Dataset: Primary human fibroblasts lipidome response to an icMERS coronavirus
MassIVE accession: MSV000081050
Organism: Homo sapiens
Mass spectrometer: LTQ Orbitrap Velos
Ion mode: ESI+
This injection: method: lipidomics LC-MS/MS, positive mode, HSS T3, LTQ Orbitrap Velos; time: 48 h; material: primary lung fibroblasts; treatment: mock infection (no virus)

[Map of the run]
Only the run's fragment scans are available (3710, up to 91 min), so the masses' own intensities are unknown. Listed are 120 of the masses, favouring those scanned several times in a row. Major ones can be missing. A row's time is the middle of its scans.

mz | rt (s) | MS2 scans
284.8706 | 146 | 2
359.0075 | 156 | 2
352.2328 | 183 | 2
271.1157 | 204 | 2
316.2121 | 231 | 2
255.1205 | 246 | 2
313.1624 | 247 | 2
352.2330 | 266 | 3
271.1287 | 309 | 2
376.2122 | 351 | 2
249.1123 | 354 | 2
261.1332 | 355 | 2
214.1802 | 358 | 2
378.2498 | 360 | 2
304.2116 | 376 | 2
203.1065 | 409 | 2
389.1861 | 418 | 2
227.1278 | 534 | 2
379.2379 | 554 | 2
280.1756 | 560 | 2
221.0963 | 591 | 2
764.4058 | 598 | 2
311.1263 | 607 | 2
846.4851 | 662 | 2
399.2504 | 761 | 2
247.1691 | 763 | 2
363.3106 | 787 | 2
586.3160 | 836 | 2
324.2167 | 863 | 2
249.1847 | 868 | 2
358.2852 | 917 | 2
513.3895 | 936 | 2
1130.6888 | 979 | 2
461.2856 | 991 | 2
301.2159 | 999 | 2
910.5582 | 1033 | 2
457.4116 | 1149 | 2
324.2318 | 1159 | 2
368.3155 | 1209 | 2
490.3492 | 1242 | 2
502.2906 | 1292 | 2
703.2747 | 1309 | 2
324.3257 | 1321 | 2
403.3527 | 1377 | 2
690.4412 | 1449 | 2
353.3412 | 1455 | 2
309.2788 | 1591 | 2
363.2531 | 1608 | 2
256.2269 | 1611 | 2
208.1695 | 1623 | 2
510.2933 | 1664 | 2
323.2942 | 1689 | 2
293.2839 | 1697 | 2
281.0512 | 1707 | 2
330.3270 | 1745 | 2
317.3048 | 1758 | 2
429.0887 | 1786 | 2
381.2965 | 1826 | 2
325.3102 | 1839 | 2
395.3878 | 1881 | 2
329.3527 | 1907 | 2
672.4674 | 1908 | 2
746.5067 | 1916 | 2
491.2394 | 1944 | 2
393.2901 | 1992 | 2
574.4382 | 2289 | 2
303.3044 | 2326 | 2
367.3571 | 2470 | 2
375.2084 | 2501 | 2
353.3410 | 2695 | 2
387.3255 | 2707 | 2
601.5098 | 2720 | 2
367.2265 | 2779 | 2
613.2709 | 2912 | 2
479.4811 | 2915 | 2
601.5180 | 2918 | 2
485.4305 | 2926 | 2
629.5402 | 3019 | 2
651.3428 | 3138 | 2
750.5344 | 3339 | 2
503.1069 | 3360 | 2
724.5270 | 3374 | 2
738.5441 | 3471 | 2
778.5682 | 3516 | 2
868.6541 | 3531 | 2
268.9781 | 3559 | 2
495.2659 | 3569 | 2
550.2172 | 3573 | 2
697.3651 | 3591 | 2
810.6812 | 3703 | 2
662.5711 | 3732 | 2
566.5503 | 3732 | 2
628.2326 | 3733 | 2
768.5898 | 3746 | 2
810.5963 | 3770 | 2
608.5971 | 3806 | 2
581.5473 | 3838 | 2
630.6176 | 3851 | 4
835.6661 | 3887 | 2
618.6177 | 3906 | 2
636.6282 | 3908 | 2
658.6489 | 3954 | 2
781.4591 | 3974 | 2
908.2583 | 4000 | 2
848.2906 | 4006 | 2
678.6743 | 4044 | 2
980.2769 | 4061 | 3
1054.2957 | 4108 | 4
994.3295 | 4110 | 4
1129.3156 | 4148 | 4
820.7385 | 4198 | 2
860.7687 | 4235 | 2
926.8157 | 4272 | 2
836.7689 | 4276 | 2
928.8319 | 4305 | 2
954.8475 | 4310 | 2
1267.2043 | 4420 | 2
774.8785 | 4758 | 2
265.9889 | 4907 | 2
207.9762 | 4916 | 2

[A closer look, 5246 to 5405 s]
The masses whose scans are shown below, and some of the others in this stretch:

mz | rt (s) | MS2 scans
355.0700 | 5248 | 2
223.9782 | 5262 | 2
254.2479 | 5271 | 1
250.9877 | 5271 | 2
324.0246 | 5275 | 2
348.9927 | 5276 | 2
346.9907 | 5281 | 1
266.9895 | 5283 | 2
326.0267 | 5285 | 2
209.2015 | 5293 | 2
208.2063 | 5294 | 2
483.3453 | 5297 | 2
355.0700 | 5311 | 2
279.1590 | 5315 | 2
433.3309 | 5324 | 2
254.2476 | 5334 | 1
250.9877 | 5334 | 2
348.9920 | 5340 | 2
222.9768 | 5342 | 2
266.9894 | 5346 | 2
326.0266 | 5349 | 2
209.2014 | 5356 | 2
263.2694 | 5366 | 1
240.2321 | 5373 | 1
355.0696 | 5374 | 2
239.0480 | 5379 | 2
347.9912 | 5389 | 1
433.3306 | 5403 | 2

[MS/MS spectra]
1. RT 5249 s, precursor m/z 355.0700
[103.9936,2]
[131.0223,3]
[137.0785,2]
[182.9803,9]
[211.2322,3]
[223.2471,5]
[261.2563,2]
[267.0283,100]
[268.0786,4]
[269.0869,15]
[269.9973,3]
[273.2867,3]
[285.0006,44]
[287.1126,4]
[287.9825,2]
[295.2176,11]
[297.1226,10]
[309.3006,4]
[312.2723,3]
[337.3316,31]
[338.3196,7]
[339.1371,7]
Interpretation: Likely siloxane background ion. A better scan would help confirm this.

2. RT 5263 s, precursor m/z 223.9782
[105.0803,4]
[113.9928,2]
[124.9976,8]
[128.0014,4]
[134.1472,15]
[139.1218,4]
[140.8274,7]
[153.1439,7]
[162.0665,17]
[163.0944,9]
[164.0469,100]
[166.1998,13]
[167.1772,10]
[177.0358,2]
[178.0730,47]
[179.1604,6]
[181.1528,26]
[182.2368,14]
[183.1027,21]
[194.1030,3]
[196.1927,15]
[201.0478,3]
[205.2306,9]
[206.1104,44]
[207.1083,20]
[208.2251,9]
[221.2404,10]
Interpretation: Likely inorganic or metal-containing ion. A better scan would help confirm this.

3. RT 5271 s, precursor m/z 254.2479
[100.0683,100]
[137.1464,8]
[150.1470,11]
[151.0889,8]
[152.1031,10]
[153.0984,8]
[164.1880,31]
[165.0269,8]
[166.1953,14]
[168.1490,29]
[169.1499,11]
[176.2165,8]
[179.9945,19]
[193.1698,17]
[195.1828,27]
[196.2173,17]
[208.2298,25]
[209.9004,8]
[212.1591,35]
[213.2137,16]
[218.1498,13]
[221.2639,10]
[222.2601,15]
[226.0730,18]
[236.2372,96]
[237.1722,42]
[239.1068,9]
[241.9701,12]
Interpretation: Best ion formula, uncertain: C16H32NO+. Much of the strong signal is not assigned to this ion.

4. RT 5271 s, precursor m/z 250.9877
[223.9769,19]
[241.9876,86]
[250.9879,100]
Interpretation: Likely inorganic or metal-containing ion.

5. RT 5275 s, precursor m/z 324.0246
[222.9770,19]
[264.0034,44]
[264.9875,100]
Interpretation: Losses from the precursor: C2H4O2 to 264.0034. Ranked ion formulas (unconfirmed): C8H16KNO8P+ 0.46.

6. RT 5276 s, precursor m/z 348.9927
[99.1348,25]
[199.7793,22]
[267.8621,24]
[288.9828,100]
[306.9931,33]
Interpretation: Likely inorganic or metal-containing ion.

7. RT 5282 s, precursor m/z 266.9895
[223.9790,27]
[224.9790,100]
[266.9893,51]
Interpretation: Likely inorganic or metal-containing ion.

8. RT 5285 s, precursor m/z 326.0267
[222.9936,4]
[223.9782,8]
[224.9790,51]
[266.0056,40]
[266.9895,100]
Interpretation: Losses from the precursor: C2H4O2 to 266.0056. Ranked ion formulas (unconfirmed): C14H7F3NO5+ 0.33.

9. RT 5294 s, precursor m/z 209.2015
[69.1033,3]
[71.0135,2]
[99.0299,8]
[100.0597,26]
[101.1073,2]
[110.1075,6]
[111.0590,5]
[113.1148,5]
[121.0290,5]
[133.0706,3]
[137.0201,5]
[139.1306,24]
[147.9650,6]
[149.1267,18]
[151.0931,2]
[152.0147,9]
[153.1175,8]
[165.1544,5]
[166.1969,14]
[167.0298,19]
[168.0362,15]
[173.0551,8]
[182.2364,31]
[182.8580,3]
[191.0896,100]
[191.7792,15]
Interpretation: Ion formula C13H25N2+; adduct and structure open. A better scan would help confirm this. Much of the strong signal is not assigned to this ion.

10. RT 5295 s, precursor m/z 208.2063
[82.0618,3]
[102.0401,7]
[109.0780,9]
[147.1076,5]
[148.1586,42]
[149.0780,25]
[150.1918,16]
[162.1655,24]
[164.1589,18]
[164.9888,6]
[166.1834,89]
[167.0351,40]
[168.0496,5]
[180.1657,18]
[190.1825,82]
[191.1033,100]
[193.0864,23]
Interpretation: Best ion formula, uncertain: C14H26N+. A better scan would help confirm this. Much of the strong signal is not assigned to this ion.

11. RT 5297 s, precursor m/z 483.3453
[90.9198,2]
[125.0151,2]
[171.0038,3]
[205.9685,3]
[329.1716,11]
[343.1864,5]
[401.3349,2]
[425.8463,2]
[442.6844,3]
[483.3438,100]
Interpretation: Best ion formula, uncertain: C29H48NaO4+. Another ion of the same compound would help confirm this.

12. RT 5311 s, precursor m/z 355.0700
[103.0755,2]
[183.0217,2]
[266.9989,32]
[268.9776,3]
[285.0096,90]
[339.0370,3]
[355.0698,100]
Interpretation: Likely siloxane background ion.

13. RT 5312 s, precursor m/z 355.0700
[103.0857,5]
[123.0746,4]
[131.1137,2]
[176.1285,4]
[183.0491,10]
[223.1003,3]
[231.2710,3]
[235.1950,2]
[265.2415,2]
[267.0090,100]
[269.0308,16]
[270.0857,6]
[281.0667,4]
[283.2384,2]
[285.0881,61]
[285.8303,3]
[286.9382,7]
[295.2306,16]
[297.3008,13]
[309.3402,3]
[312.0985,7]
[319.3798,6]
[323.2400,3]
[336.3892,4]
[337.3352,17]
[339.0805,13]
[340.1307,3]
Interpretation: Likely siloxane background ion. A better scan would help confirm this.

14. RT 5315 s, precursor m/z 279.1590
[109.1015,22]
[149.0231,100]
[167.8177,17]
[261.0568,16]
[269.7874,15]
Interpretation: Tentatively Dibutyl phthalate, CCCCOC(=O)c1ccccc1C(=O)OCCCC or a related isomer (C16H22O4, [M+H]+). Class: Benzene and substituted derivatives.
Peak formulas, by exact mass: m/z 109.1015 C8H13+; m/z 149.0231 C8H5O3+
Possible structures for C16H22O4 [M+H]+ (probability): Dibutyl phthalate, CCCCOC(=O)c1ccccc1C(=O)OCCCC, p=0.34; Diisobutyl phthalate, CC(C)COC(=O)c1ccccc1C(=O)OCC(C)C, p=0.08; Octyl hydrogen phthalate, CCCCCCCCOC(=O)c1ccccc1C(=O)O, p=0.06; not listed, p=0.52

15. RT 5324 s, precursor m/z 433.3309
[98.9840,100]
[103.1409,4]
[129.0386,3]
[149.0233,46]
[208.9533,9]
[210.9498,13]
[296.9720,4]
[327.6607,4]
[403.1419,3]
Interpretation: Best ion formula, uncertain: C27H45O4+. Much of the strong signal is not assigned to this ion.

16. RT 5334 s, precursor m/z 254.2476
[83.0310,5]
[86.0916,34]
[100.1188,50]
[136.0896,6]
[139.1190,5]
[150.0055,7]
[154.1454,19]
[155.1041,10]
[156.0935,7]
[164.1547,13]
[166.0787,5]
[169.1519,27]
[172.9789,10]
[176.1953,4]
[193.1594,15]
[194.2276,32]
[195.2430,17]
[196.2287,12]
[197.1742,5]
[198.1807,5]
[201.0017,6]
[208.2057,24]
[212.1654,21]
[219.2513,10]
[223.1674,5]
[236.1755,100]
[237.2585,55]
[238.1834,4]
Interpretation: Best ion formula, uncertain: C16H32NO+. Much of the strong signal is not assigned to this ion.

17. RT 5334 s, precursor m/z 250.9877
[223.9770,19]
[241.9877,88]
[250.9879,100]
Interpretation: Likely inorganic or metal-containing ion.

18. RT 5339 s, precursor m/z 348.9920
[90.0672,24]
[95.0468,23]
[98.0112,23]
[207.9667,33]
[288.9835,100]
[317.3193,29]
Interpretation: Ranked ion formulas (unconfirmed): C12H10N2NaO5S2+ 0.25.

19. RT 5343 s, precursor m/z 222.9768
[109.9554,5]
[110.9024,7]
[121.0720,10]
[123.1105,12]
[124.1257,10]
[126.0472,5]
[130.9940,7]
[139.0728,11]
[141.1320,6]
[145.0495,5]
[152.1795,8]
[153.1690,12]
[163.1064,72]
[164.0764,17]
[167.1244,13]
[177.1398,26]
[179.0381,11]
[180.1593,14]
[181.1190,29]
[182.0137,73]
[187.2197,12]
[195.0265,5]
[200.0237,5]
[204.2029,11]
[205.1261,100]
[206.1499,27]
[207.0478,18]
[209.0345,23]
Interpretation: Likely inorganic or metal-containing ion. A better scan would help confirm this.

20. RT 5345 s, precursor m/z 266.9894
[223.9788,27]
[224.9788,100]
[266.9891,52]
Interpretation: Likely inorganic or metal-containing ion.

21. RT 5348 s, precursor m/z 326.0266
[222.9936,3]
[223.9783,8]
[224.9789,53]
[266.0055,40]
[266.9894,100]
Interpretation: Losses from the precursor: C2H4O2 to 266.0055. Ranked ion formulas (unconfirmed): C12H12N3O4S2+ 0.65. Top candidate: [M+H]+ of C12H11N3O4S2. If C12H12N3O4S2+: fragment formulas: 266.9894 C10H7N2O3S2+, 266.0055 C10H8N3O2S2+, 224.9789 C8H5N2O2S2+, 223.9783 C4H6N3O4S2+.

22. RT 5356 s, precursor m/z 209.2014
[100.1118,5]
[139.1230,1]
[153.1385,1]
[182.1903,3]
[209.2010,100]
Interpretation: Ion C13H25N2+, likely [M+H]+ of C13H24N2; structure open.
Peak formulas, by exact mass: m/z 100.1118 C6H14N+; m/z 139.1230 C8H15N2+ loss of C5H10; m/z 153.1385 C9H17N2+ loss of C4H8; m/z 182.1903 C12H24N+ loss of HCN; m/z 209.2010 C13H25N2+ (precursor)

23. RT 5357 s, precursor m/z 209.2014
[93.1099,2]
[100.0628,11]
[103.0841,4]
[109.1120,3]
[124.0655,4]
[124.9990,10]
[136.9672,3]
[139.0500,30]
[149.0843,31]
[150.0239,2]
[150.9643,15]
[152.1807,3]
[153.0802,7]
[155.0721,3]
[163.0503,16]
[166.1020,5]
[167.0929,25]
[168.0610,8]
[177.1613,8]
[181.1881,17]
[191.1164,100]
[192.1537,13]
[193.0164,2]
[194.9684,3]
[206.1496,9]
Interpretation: Ion formula C13H25N2+; adduct and structure open. A better scan would help confirm this. Much of the strong signal is not assigned to this ion.

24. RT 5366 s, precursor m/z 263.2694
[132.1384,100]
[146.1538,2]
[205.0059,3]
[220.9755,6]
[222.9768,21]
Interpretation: Best ion formula, uncertain: C14H35N2O2+.
Peak formulas, by exact mass: m/z 132.1384 C7H18NO+

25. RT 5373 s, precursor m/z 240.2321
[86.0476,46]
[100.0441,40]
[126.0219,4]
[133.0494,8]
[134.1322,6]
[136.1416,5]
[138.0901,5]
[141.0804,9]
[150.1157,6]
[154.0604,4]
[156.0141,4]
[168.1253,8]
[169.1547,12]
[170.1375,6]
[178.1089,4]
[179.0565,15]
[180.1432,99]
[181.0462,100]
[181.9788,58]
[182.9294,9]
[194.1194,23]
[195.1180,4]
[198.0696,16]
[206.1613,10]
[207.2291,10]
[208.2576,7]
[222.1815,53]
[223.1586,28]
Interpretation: Best ion formula, uncertain: C15H30NO+. Much of the strong signal is not assigned to this ion.

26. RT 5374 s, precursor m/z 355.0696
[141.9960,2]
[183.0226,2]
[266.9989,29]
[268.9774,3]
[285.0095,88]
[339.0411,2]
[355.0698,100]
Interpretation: Likely siloxane background ion.

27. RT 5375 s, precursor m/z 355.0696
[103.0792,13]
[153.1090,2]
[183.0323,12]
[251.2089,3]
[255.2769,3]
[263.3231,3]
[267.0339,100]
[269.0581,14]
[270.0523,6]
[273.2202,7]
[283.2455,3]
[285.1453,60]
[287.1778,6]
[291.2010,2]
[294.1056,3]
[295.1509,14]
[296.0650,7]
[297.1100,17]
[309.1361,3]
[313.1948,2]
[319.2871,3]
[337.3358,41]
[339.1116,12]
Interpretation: Likely siloxane background ion. A better scan would help confirm this.

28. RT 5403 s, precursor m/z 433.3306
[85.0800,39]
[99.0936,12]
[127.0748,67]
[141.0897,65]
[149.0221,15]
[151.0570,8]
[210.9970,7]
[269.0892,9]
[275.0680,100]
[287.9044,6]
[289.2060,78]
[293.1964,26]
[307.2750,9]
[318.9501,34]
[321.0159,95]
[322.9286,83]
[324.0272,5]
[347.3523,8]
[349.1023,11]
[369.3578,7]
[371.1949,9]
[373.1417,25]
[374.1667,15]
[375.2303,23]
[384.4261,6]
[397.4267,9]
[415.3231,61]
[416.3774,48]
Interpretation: Best ion formula, uncertain: C27H45O4+. Much of the strong signal is not assigned to this ion.

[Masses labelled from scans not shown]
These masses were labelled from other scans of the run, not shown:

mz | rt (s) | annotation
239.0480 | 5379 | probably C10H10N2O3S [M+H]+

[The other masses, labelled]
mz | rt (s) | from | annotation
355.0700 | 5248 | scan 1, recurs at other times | probably a siloxane background ion (perhaps background, or a peak's tail)
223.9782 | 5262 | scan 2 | probably an inorganic or metal-containing ion
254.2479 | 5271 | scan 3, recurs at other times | tentatively C16H32NO+ (the spectrum may be mixed) (perhaps background, or a peak's tail)
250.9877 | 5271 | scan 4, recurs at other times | probably an inorganic or metal-containing ion (perhaps background, or a peak's tail)
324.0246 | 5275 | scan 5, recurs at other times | not assigned (perhaps background, or a peak's tail)
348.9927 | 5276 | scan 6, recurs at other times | probably an inorganic or metal-containing ion (perhaps background, or a peak's tail)
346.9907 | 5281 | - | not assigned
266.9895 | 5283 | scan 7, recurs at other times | probably an inorganic or metal-containing ion (perhaps background, or a peak's tail)
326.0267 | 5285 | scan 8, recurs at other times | not assigned (perhaps background, or a peak's tail)
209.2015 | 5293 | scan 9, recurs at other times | probably C13H25N2+ (the spectrum may be mixed) (perhaps background, or a peak's tail)
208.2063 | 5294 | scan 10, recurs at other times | tentatively C14H26N+ (the spectrum may be mixed) (perhaps background, or a peak's tail)
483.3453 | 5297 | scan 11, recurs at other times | tentatively C29H48NaO4+ (perhaps background, or a peak's tail)
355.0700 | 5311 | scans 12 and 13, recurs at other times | probably a siloxane background ion (perhaps background, or a peak's tail)
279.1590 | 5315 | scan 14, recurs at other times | tentatively Dibutyl phthalate or an isomer, C16H22O4 [M+H]+, usually a lab contaminant (perhaps background, or a peak's tail)
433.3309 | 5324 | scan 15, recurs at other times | tentatively C27H45O4+ (the spectrum may be mixed) (perhaps background, or a peak's tail)
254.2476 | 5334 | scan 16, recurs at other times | tentatively C16H32NO+ (the spectrum may be mixed) (perhaps background, or a peak's tail)
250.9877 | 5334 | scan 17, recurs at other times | probably an inorganic or metal-containing ion (perhaps background, or a peak's tail)
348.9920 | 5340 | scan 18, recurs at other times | not assigned (perhaps background, or a peak's tail)
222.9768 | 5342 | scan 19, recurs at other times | probably an inorganic or metal-containing ion (perhaps background, or a peak's tail)
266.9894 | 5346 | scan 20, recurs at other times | probably an inorganic or metal-containing ion (perhaps background, or a peak's tail)
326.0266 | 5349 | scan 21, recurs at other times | not assigned (perhaps background, or a peak's tail)
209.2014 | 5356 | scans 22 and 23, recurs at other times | probably C13H24N2 [M+H]+ (perhaps background, or a peak's tail)
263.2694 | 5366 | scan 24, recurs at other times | tentatively C14H35N2O2+ (perhaps background, or a peak's tail)
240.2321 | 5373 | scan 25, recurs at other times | tentatively C15H30NO+ (the spectrum may be mixed) (perhaps background, or a peak's tail)
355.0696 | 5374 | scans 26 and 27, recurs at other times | probably a siloxane background ion (perhaps background, or a peak's tail)
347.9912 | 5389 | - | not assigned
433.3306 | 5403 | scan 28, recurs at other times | tentatively C27H45O4+ (the spectrum may be mixed) (perhaps background, or a peak's tail)